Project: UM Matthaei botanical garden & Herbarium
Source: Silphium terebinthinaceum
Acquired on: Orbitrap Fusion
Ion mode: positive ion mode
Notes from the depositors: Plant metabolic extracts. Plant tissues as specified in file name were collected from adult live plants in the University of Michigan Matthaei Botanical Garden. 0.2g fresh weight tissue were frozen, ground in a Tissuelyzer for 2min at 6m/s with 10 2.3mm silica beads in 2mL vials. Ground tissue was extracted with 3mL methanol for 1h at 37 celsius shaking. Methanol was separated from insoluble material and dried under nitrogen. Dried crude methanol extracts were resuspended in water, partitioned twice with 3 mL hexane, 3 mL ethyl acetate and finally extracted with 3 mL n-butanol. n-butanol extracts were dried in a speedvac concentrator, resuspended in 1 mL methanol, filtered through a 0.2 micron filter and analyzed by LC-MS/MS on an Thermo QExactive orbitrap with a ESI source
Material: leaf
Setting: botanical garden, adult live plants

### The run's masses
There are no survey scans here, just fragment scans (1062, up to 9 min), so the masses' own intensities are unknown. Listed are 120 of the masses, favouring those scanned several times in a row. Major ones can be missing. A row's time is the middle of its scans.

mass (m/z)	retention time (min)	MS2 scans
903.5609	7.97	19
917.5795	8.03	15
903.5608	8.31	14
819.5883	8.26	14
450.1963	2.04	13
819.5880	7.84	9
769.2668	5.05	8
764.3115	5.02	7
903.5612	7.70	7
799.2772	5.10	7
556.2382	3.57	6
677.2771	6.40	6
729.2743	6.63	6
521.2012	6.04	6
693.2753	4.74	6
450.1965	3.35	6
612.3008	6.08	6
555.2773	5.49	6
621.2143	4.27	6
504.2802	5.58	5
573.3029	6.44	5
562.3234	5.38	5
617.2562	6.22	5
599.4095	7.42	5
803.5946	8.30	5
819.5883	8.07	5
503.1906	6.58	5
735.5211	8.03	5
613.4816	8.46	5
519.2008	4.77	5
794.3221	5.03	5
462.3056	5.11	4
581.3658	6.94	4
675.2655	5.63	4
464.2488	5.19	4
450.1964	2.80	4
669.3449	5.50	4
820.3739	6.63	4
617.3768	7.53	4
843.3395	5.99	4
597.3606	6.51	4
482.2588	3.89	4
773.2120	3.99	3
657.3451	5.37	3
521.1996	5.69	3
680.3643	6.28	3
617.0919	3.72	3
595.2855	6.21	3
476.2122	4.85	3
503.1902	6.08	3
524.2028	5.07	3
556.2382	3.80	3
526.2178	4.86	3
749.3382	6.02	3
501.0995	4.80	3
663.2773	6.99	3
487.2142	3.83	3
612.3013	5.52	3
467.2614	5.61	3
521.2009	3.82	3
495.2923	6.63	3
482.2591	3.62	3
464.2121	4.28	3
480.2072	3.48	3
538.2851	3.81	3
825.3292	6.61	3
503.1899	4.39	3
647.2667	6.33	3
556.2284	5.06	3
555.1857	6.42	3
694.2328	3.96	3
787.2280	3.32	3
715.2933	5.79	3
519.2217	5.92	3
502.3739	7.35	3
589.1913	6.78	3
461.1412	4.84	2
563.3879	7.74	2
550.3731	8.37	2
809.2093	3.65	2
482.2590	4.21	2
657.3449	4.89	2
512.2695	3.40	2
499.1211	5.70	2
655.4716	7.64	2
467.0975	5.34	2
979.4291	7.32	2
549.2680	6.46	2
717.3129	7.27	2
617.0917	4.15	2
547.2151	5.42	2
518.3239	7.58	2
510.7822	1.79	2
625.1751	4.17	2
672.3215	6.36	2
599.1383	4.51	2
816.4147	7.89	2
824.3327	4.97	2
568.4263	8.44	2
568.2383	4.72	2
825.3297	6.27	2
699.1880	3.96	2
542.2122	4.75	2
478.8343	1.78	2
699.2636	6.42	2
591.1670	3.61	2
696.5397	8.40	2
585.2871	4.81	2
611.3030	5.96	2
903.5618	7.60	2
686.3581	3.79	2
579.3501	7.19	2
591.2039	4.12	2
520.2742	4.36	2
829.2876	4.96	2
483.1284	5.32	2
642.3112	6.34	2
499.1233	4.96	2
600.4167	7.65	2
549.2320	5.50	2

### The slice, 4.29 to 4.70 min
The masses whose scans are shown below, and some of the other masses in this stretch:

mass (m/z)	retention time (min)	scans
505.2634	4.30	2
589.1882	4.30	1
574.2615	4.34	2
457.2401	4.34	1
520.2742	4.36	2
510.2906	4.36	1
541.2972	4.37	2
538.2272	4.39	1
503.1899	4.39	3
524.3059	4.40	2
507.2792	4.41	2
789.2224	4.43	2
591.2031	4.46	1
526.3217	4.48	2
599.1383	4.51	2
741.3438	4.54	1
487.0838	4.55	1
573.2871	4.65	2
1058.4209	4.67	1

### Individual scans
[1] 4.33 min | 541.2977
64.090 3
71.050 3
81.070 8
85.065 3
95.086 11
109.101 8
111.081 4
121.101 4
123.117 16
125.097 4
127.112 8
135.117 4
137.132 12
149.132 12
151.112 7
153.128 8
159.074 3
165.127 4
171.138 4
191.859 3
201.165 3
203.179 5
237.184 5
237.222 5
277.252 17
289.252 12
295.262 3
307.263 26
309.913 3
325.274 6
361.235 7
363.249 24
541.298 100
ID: Likely formula C26H46O10 ([M+Na]+, ion C26H46NaO10+). This scan alone may not settle the call.
Fragment ions:
- m/z 71.050 C4H7O+
- m/z 81.070 C6H9+
- m/z 85.065 C5H9O+
- m/z 95.086 C7H11+
- m/z 109.101 C8H13+
- m/z 111.081 C7H11O+
- m/z 121.101 C9H13+
- m/z 123.117 C9H15+
- m/z 125.097 C8H13O+
- m/z 127.112 C8H15O+
- m/z 135.117 C10H15+
- m/z 137.132 C10H17+
- m/z 149.132 C11H17+
- m/z 151.112 C10H15O+
- m/z 153.128 C10H17O+
- m/z 165.127 C11H17O+
- m/z 171.138 C10H19O2+
- m/z 203.179 C15H23+
- m/z 237.184 C15H25O2+
- m/z 237.222 C16H29O+
- m/z 277.252 C19H33O+
- m/z 289.252 C20H33O+
- m/z 295.262 C19H35O2+
- m/z 307.263 C20H35O2+
- m/z 325.274 C20H37O3+
- m/z 361.235 C20H34NaO4+
- m/z 541.298 C26H46NaO10+ (precursor)

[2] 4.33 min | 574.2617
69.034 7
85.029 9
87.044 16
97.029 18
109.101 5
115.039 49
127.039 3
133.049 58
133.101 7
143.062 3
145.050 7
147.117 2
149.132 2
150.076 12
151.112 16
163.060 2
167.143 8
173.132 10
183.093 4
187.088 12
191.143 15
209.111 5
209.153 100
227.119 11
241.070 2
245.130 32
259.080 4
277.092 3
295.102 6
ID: By mass alone: 173.132 C13H17+, 167.143 C11H19O+, 151.112 C10H15O+, 150.076 C5H12NO4+, 145.050 C6H9O4+, 133.101 C10H13+, 133.049 C5H9O4+, 115.039 C5H7O3+, 109.101 C8H13+, 97.029 C5H5O2+, 87.044 C4H7O2+. Formula candidates: C23H45NO13P+, score 0.44. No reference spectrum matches.

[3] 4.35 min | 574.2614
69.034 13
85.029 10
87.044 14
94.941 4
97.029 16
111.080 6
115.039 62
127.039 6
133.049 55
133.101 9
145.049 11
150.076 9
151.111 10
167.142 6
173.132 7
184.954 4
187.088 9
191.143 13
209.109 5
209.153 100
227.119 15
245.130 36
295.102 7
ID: By mass alone: 173.132 C13H17+, 151.111 C10H15O+, 150.076 C5H12NO4+, 145.049 C6H9O4+, 133.101 C10H13+, 133.049 C5H9O4+, 127.039 C6H7O3+, 115.039 C5H7O3+, 111.080 C7H11O+, 97.029 C5H5O2+, 87.044 C4H7O2+. Formula candidates: C23H45NO13P+, score 0.38. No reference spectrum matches.

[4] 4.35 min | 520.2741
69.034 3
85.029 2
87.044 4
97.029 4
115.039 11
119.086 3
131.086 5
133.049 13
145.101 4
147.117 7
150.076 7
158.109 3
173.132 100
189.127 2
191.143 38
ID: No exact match. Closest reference: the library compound, CC(C=CC1(O)C(C)CC(=O)CC1(C)C)OC1OC(COC2OCC(O)C(O)C2O)C(O)C(O)C1O ([M+NH4]+ 538.2858), shifted by -18.0106 (-H2O). Ion formula C24H42NO11+. The formula is firmer than the structure.
Fragment ions:
- m/z 69.034 C4H5O+
- m/z 85.029 C4H5O2+
- m/z 87.044 C4H7O2+
- m/z 97.029 C5H5O2+
- m/z 115.039 C5H7O3+
- m/z 119.086 C9H11+
- m/z 133.049 C5H9O4+
- m/z 173.132 C13H17+
- m/z 191.143 C13H19O+

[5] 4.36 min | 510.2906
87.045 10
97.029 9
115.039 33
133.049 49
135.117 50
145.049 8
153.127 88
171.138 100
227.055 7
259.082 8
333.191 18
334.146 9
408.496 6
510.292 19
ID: Tentative composition C23H44NO11+. This scan alone may not settle the call.
Fragment ions:
- m/z 87.045 C4H7O2+
- m/z 97.029 C5H5O2+
- m/z 115.039 C5H7O3+
- m/z 133.049 C5H9O4+
- m/z 135.117 C10H15+
- m/z 145.049 C6H9O4+
- m/z 153.127 C10H17O+
- m/z 171.138 C10H19O2+
- m/z 227.055 C10H11O6+
- m/z 259.082 C11H15O7+
- m/z 333.191 C16H29O7+
- m/z 510.292 C23H44NO11+ (precursor)

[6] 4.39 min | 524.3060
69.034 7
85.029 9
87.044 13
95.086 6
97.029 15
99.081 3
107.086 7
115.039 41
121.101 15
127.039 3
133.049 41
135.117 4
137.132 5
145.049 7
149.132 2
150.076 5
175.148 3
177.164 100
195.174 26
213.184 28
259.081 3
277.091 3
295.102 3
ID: Level 2: C24H42O11 | [M+NH4]+ | CC(O)C=CC1C(C)CC(OC2OC(COC3OCC(O)(CO)C3O)C(O)C(O)C2O)CC1(C)C A positional isomer or stereoisomer could give the same spectrum.
Fragment ions:
- m/z 69.034 C4H5O+
- m/z 85.029 C4H5O2+
- m/z 87.044 C4H7O2+
- m/z 95.086 C7H11+
- m/z 97.029 C5H5O2+
- m/z 107.086 C8H11+
- m/z 115.039 C5H7O3+
- m/z 121.101 C9H13+
- m/z 127.039 C6H7O3+
- m/z 133.049 C5H9O4+
- m/z 135.117 C10H15+
- m/z 137.132 C10H17+
- m/z 145.049 C6H9O4+
- m/z 150.076 C5H12NO4+
- m/z 177.164 C13H21+
- m/z 195.174 C13H23O+
- m/z 213.184 C13H25O2+
- m/z 259.081 C11H15O7+
- m/z 277.091 C11H17O8+
- m/z 295.102 C11H19O9+

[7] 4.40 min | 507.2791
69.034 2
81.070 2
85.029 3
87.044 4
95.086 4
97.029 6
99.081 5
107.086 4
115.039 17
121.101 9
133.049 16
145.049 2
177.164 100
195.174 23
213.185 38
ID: Elutes with scan 6, and together they fit one molecule, C24H42O11, as [M+NH4]+ there and [M+H]+ here. The ion is then C24H43O11+.
Fragment ions:
- m/z 87.044 C4H7O2+
- m/z 97.029 C5H5O2+
- m/z 99.081 C6H11O+
- m/z 107.086 C8H11+
- m/z 115.039 C5H7O3+
- m/z 121.101 C9H13+
- m/z 133.049 C5H9O4+
- m/z 177.164 C13H21+
- m/z 195.174 C13H23O+
- m/z 213.185 C13H25O2+

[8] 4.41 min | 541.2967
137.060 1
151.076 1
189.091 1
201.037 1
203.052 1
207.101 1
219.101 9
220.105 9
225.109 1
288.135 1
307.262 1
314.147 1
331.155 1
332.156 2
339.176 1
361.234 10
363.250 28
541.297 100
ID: Likely formula C26H46O10 ([M+Na]+, ion C26H46NaO10+). This scan alone may not settle the call.
Fragment ions:
- m/z 137.060 C8H9O2+
- m/z 219.101 C13H15O3+
- m/z 361.234 C20H34NaO4+
- m/z 363.250 C20H36NaO4+
- m/z 541.297 C26H46NaO10+ (precursor)

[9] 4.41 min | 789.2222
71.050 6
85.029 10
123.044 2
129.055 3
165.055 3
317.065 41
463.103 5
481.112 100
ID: Likely formula C37H40O19 ([M+H]+, ion C37H41O19+).
Fragment ions:
- m/z 71.050 C4H7O+
- m/z 85.029 C4H5O2+
- m/z 317.065 C16H13O7+
- m/z 463.103 C25H19O9+
- m/z 481.112 C25H21O10+

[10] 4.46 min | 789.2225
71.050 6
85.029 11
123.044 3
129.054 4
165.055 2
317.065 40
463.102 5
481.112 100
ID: Likely formula C37H40O19 ([M+H]+, ion C37H41O19+).
Fragment ions:
- m/z 71.050 C4H7O+
- m/z 85.029 C4H5O2+
- m/z 129.054 C6H9O3+
- m/z 317.065 C16H13O7+
- m/z 463.102 C25H19O9+
- m/z 481.112 C25H21O10+

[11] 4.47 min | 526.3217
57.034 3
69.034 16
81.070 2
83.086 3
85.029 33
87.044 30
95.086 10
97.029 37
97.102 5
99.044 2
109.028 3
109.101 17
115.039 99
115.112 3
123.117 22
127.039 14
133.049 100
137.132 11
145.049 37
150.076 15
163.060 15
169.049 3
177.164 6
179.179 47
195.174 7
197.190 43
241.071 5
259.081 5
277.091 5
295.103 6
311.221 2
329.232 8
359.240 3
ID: Tentatively CC(O)CCC1C(C)CC(OC2OC(COC3OCC(O)(CO)C3O)C(O)C(O)C2O)CC1(C)C or a related isomer (C24H44O11, [M+NH4]+).
Fragment ions:
- m/z 69.034 C4H5O+
- m/z 85.029 C4H5O2+
- m/z 87.044 C4H7O2+
- m/z 95.086 C7H11+
- m/z 97.029 C5H5O2+
- m/z 97.102 C7H13+
- m/z 109.101 C8H13+
- m/z 115.039 C5H7O3+
- m/z 123.117 C9H15+
- m/z 127.039 C6H7O3+
- m/z 133.049 C5H9O4+
- m/z 137.132 C10H17+
- m/z 145.049 C6H9O4+
- m/z 150.076 C5H12NO4+
- m/z 163.060 C6H11O5+
- m/z 177.164 C13H21+
- m/z 179.179 C13H23+
- m/z 195.174 C13H23O+
- m/z 197.190 C13H25O+
- m/z 241.071 C11H13O6+
- m/z 259.081 C11H15O7+
- m/z 277.091 C11H17O8+
- m/z 295.103 C11H19O9+
- m/z 329.232 C18H33O5+

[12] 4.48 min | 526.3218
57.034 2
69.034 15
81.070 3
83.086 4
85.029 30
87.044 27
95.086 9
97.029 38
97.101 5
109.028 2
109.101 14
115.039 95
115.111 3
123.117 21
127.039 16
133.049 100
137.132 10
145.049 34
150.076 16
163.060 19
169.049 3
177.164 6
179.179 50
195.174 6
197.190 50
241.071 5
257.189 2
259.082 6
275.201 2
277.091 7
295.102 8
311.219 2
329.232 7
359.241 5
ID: Tentatively CC(O)CCC1C(C)CC(OC2OC(COC3OCC(O)(CO)C3O)C(O)C(O)C2O)CC1(C)C or a related isomer (C24H44O11, [M+NH4]+).
Fragment ions:
- m/z 69.034 C4H5O+
- m/z 85.029 C4H5O2+
- m/z 87.044 C4H7O2+
- m/z 95.086 C7H11+
- m/z 97.029 C5H5O2+
- m/z 97.101 C7H13+
- m/z 109.101 C8H13+
- m/z 115.039 C5H7O3+
- m/z 123.117 C9H15+
- m/z 127.039 C6H7O3+
- m/z 133.049 C5H9O4+
- m/z 137.132 C10H17+
- m/z 145.049 C6H9O4+
- m/z 150.076 C5H12NO4+
- m/z 163.060 C6H11O5+
- m/z 177.164 C13H21+
- m/z 179.179 C13H23+
- m/z 195.174 C13H23O+
- m/z 197.190 C13H25O+
- m/z 241.071 C11H13O6+
- m/z 259.082 C11H15O7+
- m/z 295.102 C11H19O9+
- m/z 329.232 C18H33O5+

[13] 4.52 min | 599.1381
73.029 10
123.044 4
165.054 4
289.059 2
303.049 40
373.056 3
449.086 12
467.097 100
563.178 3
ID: Likely formula C29H26O14 ([M+H]+, ion C29H27O14+).
Fragment ions:
- m/z 73.029 C3H5O2+
- m/z 165.054 C9H9O3+
- m/z 303.049 C15H11O7+
- m/z 449.086 C24H17O9+
- m/z 467.097 C24H19O10+

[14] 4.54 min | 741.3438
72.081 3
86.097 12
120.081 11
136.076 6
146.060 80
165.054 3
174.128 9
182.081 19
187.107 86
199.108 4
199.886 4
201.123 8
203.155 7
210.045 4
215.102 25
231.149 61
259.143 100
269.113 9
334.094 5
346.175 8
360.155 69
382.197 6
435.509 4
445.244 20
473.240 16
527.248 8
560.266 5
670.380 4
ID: By mass alone: 174.128 C12H16N+, 136.076 C8H10NO+, 120.081 C8H10N+. No formula scored well. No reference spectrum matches.

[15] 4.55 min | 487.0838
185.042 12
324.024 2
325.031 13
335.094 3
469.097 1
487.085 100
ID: Tentatively Hyperoside, O=c1c(OC2OC(CO)C(O)C(O)C2O)c(-c2ccc(O)c(O)c2)oc2cc(O)cc(O)c12 or a related isomer (C21H20O12, [M+Na]+).
Fragment ions:
- m/z 185.042 C6H10NaO5+
- m/z 324.024 C15H9NaO7+•
- m/z 325.031 C15H10NaO7+
- m/z 487.085 C21H20NaO12+ (precursor)

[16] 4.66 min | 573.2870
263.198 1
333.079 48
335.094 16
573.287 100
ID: Likely formula C26H46O12 ([M+Na]+, ion C26H46NaO12+).
Fragment ions:
- m/z 333.079 C11H18NaO10+
- m/z 335.094 C11H20NaO10+
- m/z 573.287 C26H46NaO12+ (precursor)

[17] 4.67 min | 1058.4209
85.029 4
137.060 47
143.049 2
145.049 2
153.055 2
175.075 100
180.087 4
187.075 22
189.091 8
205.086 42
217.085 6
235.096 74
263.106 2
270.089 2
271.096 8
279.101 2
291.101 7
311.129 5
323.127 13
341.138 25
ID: Likely formula C26H32O11 ([2M+NH4]+, ion C52H68NO22+). Another ion of the same compound would help confirm this.
Fragment ions:
- m/z 137.060 C8H9O2+
- m/z 175.075 C11H11O2+
- m/z 180.087 C6H14NO5+
- m/z 187.075 C12H11O2+
- m/z 189.091 C12H13O2+
- m/z 205.086 C12H13O3+
- m/z 217.085 C13H13O3+
- m/z 235.096 C13H15O4+
- m/z 271.096 C16H15O4+
- m/z 291.101 C19H15O3+
- m/z 323.127 C20H19O4+
- m/z 341.138 C20H21O5+

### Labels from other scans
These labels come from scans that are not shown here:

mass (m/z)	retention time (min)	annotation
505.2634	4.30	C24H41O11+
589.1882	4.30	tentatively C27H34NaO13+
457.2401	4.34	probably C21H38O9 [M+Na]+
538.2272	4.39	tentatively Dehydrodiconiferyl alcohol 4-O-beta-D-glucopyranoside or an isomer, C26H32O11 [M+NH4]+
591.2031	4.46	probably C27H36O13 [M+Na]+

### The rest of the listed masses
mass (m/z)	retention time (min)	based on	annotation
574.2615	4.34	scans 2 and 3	unassigned
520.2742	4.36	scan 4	C24H42NO11+
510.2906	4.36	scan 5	tentatively C23H44NO11+
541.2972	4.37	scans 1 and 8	probably C26H46O10 [M+Na]+
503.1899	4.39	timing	probably [M+H-H2O]+ of the molecule that gives 538.2272 (C26H32O11)
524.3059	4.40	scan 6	putatively CC(O)C=CC1C(C)CC(OC2OC(COC3OCC(O)(CO)C3O)C(O)C(O)C2O)CC1(C)C or an isomer, C24H42O11 [M+NH4]+
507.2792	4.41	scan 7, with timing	probably [M+H]+ of the molecule that gives 524.3059 (C24H42O11)
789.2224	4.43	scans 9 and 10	probably C37H40O19 [M+H]+
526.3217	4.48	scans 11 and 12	tentatively CC(O)CCC1C(C)CC(OC2OC(COC3OCC(O)(CO)C3O)C(O)C(O)C2O)CC1(C)C or an isomer, C24H44O11 [M+NH4]+
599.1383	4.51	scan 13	probably C29H26O14 [M+H]+
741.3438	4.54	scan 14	unassigned
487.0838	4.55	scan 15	tentatively Hyperoside or an isomer, C21H20O12 [M+Na]+
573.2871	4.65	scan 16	probably C26H46O12 [M+Na]+
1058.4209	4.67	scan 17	probably C26H32O11 [2M+NH4]+

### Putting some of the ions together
- At 4.39 min, 2 masses probably come from one molecule, tentatively Dehydrodiconiferyl alcohol 4-O-beta-D-glucopyranoside or an isomer (C26H32O11): 538.2272 [M+NH4]+ and 503.1899 [M+H-H2O]+.
- At 4.40 min, 2 masses probably come from one molecule, putatively CC(O)C=CC1C(C)CC(OC2OC(COC3OCC(O)(CO)C3O)C(O)C(O)C2O)CC1(C)C or an isomer (C24H42O11): 524.3059 [M+NH4]+ and 507.2792 [M+H]+.